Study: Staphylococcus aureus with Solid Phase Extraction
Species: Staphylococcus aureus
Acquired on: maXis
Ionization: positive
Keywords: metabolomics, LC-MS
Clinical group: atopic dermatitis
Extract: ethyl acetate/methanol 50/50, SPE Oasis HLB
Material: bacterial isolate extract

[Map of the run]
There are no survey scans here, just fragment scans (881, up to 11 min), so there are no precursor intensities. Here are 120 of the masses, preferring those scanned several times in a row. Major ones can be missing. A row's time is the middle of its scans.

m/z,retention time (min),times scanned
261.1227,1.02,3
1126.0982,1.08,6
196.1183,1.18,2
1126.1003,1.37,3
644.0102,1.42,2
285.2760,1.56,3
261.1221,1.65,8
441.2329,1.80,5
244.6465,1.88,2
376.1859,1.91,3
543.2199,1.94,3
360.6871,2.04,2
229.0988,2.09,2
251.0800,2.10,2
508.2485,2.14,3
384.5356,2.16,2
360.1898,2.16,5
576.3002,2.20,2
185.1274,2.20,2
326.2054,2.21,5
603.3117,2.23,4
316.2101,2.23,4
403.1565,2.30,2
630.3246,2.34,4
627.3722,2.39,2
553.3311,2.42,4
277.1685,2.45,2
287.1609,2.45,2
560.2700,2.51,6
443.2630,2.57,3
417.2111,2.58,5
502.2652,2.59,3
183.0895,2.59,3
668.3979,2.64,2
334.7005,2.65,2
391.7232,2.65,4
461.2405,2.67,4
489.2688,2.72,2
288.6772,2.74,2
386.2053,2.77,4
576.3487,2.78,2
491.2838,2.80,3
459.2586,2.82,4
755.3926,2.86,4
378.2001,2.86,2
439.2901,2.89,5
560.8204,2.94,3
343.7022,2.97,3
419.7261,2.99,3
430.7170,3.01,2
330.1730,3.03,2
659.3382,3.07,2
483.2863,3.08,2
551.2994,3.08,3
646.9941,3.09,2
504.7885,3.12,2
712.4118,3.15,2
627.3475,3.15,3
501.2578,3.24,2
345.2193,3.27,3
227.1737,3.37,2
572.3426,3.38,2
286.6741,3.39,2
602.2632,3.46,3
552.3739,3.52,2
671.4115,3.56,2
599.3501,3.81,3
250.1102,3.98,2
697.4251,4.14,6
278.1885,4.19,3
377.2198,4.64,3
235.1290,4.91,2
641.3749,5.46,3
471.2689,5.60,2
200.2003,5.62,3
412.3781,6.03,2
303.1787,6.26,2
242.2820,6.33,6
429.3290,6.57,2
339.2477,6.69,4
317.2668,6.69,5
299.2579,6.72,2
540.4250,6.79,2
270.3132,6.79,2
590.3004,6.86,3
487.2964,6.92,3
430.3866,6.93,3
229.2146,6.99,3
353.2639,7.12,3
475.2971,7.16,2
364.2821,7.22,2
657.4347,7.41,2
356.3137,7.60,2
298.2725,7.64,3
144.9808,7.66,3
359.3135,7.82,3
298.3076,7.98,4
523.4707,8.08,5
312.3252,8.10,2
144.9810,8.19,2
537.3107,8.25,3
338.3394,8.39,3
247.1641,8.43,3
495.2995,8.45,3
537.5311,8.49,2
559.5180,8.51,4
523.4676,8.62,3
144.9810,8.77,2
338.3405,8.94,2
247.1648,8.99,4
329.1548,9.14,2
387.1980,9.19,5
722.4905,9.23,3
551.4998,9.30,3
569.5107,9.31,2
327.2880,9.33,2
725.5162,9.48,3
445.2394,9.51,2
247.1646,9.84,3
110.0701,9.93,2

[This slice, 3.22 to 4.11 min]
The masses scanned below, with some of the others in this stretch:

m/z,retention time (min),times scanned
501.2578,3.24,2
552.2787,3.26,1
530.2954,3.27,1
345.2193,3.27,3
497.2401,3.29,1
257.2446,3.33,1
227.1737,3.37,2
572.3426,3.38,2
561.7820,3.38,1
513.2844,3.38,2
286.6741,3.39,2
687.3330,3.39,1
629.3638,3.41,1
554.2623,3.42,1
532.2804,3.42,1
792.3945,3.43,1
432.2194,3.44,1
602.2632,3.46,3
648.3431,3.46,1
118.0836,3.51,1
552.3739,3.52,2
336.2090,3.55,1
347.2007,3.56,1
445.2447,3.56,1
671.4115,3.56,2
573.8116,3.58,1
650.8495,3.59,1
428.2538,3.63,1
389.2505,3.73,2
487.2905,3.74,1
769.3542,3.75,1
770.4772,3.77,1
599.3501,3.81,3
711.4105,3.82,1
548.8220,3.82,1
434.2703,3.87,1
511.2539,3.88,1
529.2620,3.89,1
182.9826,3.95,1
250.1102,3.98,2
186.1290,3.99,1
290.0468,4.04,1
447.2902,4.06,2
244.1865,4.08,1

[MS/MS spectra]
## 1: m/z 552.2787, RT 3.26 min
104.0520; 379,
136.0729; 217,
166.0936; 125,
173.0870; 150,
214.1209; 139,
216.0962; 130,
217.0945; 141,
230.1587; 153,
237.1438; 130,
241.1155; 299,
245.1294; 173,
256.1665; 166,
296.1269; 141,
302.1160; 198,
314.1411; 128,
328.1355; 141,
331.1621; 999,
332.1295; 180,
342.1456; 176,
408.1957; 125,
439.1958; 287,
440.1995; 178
C27H39N5NaO6+; most likely C27H39N5O6 as [M+Na]+. No structure assigned. This scan alone may not settle the call.
Structure candidates for C27H39N5O6 [M+Na]+, most likely first: CCC(C)C(NC(=O)C1CCCN1C(=O)C(Cc1ccccc1)NC(=O)C1CCCN1C(=O)CN)C(=O)O 35% | CC(C)CC(NC(=O)C1CCCN1C(=O)C(Cc1ccccc1)NC(=O)C1CCCN1C(=O)CN)C(=O)O 8% | something else 57%

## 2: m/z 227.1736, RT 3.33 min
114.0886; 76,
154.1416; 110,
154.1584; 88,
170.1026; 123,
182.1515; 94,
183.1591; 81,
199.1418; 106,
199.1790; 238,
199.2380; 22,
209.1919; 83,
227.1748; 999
Losses from the precursor: CO to 199.1790, C2H4 to 199.1418, CH3NO to 182.1515. C12H23N2O2+; most likely C12H22N2O2 as [M+H]+. No structure assigned. Likely class: Carboxylic acids and derivatives. This scan alone may not settle the call.
Structure candidates for C12H22N2O2 [M+H]+, most likely first: Cyclo(L-leucyl-leucyl), CC(C)CC1NC(=O)C(CC(C)C)NC1=O 23% | Cyclo-(Leu-Ile), CCC(C)C1N=C(O)C(CC(C)C)N=C1O 12% | cyclo(L-isoleucyl-isoleucyl), CCC(C)C1NC(=O)C(C(C)CC)NC1=O 6% | something else 59%

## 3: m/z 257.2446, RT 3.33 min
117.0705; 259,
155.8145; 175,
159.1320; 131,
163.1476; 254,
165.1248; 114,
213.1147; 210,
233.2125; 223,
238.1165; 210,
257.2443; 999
Best ion formula, uncertain: C16H33O2+. This scan alone may not settle the call.

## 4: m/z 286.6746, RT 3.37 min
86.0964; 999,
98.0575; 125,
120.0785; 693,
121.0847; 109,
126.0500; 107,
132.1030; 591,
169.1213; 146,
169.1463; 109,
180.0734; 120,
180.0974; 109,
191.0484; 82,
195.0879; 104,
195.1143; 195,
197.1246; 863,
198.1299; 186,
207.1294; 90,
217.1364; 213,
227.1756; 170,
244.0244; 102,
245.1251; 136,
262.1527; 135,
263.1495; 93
Low-mass fragments fit 86.0964 C5H12N+. Possible markers: 86.0964 (leucine or isoleucine immonium).

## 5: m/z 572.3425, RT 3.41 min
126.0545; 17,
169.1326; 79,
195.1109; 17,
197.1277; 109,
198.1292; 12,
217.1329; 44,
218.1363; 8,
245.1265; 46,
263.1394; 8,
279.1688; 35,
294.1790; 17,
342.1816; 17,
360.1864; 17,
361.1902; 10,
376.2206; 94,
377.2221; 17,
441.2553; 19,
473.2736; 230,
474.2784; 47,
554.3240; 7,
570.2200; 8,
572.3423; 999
Peaks explained: 473.2736 C25H37N4O5+, 197.1277 C10H17N2O2+. [M+H]+ of C30H45N5O6; a weak lead is CC(C)CC(NC(=O)C(Cc1ccccc1)NC(=O)C1CCCN1C(=O)C1CCCN1C(=O)C(N)C(C)C)C(=O)O or something close to it. Likely class: Polypeptides.

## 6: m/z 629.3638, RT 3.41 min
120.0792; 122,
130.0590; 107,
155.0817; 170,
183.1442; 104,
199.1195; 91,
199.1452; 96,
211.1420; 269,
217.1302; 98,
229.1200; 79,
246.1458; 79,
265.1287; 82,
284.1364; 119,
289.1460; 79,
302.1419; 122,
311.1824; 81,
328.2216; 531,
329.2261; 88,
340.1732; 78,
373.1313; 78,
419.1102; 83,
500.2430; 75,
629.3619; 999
Peaks explained: 328.2216 C16H30N3O4+, 155.0817 C7H11N2O2+, 120.0792 C8H10N+. Best ion formula, uncertain: C32H49N6O7+.
Structure candidates for C32H48N6O7 [M+H]+, most likely first: CCC(C)C(NC(=O)C1CCCN1C(=O)C(Cc1ccccc1)NC(=O)C1CCCN1C(=O)CN)C(=O)NC(C(=O)O)C(C)C 29% | CCC(C)C(NC(=O)C(NC(=O)C1CCCN1C(=O)C(Cc1ccccc1)NC(=O)C1CCCN1C(=O)CN)C(C)C)C(=O)O 5% | something else 66%

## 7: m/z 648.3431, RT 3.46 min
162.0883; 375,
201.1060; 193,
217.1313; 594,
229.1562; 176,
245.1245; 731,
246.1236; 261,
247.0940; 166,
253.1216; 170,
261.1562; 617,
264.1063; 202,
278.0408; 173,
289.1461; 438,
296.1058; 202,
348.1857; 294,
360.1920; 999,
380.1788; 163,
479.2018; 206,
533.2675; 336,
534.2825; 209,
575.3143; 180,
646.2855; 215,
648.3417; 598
Best ion formula, uncertain: C35H46N5O7+. This scan alone may not settle the call.

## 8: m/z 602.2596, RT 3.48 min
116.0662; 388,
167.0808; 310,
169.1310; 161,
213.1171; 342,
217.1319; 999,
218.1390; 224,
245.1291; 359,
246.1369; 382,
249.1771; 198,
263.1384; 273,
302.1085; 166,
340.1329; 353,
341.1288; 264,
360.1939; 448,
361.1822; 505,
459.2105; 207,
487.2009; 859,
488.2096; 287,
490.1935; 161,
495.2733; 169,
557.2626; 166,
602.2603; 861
Unassigned.

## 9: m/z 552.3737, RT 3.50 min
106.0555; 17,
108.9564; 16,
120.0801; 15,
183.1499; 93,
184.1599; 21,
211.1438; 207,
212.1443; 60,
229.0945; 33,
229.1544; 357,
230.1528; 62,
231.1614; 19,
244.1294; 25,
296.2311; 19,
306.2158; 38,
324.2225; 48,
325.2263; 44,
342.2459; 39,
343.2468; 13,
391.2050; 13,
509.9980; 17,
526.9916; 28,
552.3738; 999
Fragment formulas: 229.1544 C11H21N2O3+, 211.1438 C11H19N2O2+. C28H50N5O6+; most likely C28H49N5O6 as [M+H]+. No structure assigned.
Structure candidates for C28H49N5O6 [M+H]+, most likely first: CCC(C)C(N)C(=O)N1CCCC1C(=O)NC(C(=O)N1CCCC1C(=O)NC(C(=O)O)C(C)CC)C(C)CC (in silico) 16% | CC(C)CC(N)C(=O)N1CCCC1C(=O)NC(CC(C)C)C(=O)N1CCCC1C(=O)NC(CC(C)C)C(=O)O 5% | something else 79%

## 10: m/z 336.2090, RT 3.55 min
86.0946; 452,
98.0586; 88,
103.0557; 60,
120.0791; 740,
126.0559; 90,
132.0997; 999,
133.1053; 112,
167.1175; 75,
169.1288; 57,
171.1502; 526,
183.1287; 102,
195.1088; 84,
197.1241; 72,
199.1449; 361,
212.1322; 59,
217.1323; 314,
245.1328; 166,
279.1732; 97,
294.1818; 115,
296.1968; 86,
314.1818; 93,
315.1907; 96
Low-mass fragments fit 171.1502 C9H19N2O+, 126.0559 C6H8NO2+, 86.0946 C5H12N+. Possible markers: 86.0946 (leucine or isoleucine immonium).

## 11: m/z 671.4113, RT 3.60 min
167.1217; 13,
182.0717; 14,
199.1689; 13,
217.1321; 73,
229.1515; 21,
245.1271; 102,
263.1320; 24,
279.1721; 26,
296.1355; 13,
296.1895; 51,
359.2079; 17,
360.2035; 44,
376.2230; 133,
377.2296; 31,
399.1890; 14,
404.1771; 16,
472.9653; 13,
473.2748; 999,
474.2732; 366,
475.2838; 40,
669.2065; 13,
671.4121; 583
Peaks explained: 474.2732 C24H36N5O5+, 296.1895 C10H26N5O5+, 245.1271 C14H17N2O2+, 217.1321 C13H17N2O+. [M+H]+ of C35H54N6O7; a weak lead is CC(C)CC(NC(=O)C(Cc1ccccc1)NC(=O)C1CCCN1C(=O)C1CCCN1C(=O)C(NC(=O)C(N)C(C)C)C(C)C)C(=O)O or something close to it. Likely class: Polypeptides.

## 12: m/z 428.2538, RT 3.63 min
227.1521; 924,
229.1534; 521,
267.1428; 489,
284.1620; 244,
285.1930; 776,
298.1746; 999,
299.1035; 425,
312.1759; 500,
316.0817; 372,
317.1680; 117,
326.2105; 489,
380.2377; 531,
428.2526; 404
Candidate ion formulas, none certain: C21H38N3O4S+, score 0.08.

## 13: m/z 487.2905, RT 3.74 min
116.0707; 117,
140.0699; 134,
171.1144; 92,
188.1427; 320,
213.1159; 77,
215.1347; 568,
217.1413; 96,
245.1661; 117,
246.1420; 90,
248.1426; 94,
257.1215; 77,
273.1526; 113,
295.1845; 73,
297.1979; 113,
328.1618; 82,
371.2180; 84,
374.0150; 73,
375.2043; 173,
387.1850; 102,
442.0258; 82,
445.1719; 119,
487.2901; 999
C26H39N4O5+; most likely C26H38N4O5 as [M+H]+. No structure assigned. This scan alone may not settle the call.

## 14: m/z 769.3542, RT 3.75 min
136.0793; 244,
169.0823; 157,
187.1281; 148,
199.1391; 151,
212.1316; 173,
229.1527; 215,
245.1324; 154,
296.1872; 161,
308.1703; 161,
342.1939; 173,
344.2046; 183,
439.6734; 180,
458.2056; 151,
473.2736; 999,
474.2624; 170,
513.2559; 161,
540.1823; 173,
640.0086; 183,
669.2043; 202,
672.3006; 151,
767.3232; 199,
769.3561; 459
C39H50N6NaO9+; most likely C39H50N6O9 as [M+Na]+. No structure assigned. Another ion of the same compound would help confirm this.

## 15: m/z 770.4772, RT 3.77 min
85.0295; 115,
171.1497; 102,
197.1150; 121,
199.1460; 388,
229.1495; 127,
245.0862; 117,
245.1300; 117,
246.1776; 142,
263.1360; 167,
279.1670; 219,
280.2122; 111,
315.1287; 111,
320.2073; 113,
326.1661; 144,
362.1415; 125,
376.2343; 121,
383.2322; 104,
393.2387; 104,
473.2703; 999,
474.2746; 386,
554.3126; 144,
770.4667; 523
C40H64N7O8+; most likely C40H63N7O8 as [M+H]+. No structure assigned. Likely class: Polypeptides. This scan alone may not settle the call.
Structure candidates for C40H63N7O8 [M+H]+, most likely first: CC(C)CC(NC(=O)C(Cc1ccccc1)NC(=O)C1CCCN1C(=O)C1CCCN1C(=O)C(NC(=O)C(NC(=O)C(N)C(C)C)C(C)C)C(C)C)C(=O)O (in silico) 13% | something else 87%

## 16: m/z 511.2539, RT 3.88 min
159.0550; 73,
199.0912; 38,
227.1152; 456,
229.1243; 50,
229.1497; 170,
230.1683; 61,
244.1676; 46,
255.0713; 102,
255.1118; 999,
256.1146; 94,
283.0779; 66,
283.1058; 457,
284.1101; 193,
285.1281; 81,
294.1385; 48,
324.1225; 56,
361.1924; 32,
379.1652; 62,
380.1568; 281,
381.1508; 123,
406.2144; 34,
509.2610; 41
Fragment formulas: 380.1568 C21H22N3O4+, 255.1118 C15H15N2O2+. Best ion formula, uncertain: C27H35N4O6+.

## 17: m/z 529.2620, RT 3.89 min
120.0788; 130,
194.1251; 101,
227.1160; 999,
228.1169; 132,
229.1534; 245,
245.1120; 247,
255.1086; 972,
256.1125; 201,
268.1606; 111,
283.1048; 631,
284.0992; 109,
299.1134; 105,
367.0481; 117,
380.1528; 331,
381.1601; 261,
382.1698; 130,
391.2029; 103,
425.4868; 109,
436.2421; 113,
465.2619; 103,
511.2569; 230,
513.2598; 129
Best ion formula, uncertain: C27H37N4O7+. Another ion of the same compound would help confirm this.

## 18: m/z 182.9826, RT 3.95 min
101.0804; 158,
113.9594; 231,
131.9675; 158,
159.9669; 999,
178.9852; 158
Reads as inorganic or metal-containing ion. This scan alone may not settle the call.

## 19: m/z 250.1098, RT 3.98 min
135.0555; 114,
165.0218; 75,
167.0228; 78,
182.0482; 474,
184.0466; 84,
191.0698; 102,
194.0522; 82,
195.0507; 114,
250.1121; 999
Losses from the precursor: C5H8 to 182.0482. [M+H]+ of C11H15N5S; best candidate, uncertain: N-(3-methylbut-2-enyl)-2-methylsulfanyl-7H-purin-6-amine, CSc1nc(NCC=C(C)C)c2[nH]cnc2n1. This scan alone may not settle the call.
Structure candidates for C11H15N5S [M+H]+, most likely first: N-(3-methylbut-2-enyl)-2-methylsulfanyl-7H-purin-6-amine, CSc1nc(NCC=C(C)C)c2[nH]cnc2n1 51% | something else 49%

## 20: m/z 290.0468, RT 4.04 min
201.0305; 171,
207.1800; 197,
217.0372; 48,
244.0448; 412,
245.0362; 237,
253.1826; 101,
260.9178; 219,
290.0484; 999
Ion formula C14H12NO4S+; adduct and structure open. This scan alone may not settle the call.

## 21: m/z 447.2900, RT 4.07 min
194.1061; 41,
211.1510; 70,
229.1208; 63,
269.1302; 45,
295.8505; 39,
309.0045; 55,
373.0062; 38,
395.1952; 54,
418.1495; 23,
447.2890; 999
Best ion formula, uncertain: C21H44NaO8+. Another ion of the same compound would help confirm this.

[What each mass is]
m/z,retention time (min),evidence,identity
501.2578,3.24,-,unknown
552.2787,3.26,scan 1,probably C27H39N5O6 [M+Na]+
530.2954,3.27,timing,probably [M+H]+ of the molecule that gives 552.2787 (C27H39N5O6)
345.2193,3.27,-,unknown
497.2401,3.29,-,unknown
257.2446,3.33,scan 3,tentatively C16H33O2+
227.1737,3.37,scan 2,probably C12H22N2O2 [M+H]+
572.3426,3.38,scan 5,"tentatively CC(C)CC(NC(=O)C(Cc1ccccc1)NC(=O)C1CCCN1C(=O)C1CCCN1C(=O)C(N)C(C)C)C(=O)O or an isomer, C30H45N5O6 [M+H]+"
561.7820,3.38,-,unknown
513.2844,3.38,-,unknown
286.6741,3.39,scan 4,unknown
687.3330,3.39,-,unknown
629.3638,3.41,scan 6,tentatively C32H49N6O7+
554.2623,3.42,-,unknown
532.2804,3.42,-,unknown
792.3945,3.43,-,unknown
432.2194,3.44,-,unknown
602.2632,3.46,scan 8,unknown
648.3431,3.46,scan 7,tentatively C35H46N5O7+
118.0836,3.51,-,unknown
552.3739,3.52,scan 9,probably C28H49N5O6 [M+H]+
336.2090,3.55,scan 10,unknown
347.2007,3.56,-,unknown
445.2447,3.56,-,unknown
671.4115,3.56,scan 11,"tentatively CC(C)CC(NC(=O)C(Cc1ccccc1)NC(=O)C1CCCN1C(=O)C1CCCN1C(=O)C(NC(=O)C(N)C(C)C)C(C)C)C(=O)O or an isomer, C35H54N6O7 [M+H]+"
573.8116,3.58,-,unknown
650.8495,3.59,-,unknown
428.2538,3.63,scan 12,unknown
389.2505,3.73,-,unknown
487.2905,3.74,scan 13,probably C26H38N4O5 [M+H]+
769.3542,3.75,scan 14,probably C39H50N6O9 [M+Na]+
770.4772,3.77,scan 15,probably C40H63N7O8 [M+H]+
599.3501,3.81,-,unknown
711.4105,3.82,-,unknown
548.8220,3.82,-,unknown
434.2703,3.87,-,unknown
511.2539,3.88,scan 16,tentatively C27H35N4O6+
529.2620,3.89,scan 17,tentatively C27H37N4O7+
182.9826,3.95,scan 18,probably an inorganic or metal-containing ion
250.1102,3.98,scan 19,"tentatively N-(3-methylbut-2-enyl)-2-methylsulfanyl-7H-purin-6-amine, C11H15N5S [M+H]+"
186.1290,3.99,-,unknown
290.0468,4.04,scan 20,probably C14H12NO4S+
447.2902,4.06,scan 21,tentatively C21H44NaO8+
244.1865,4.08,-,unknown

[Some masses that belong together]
- At 3.26 min, 2 masses probably come from one molecule, C27H39N5O6: 552.2787 [M+Na]+ and 530.2954 [M+H]+.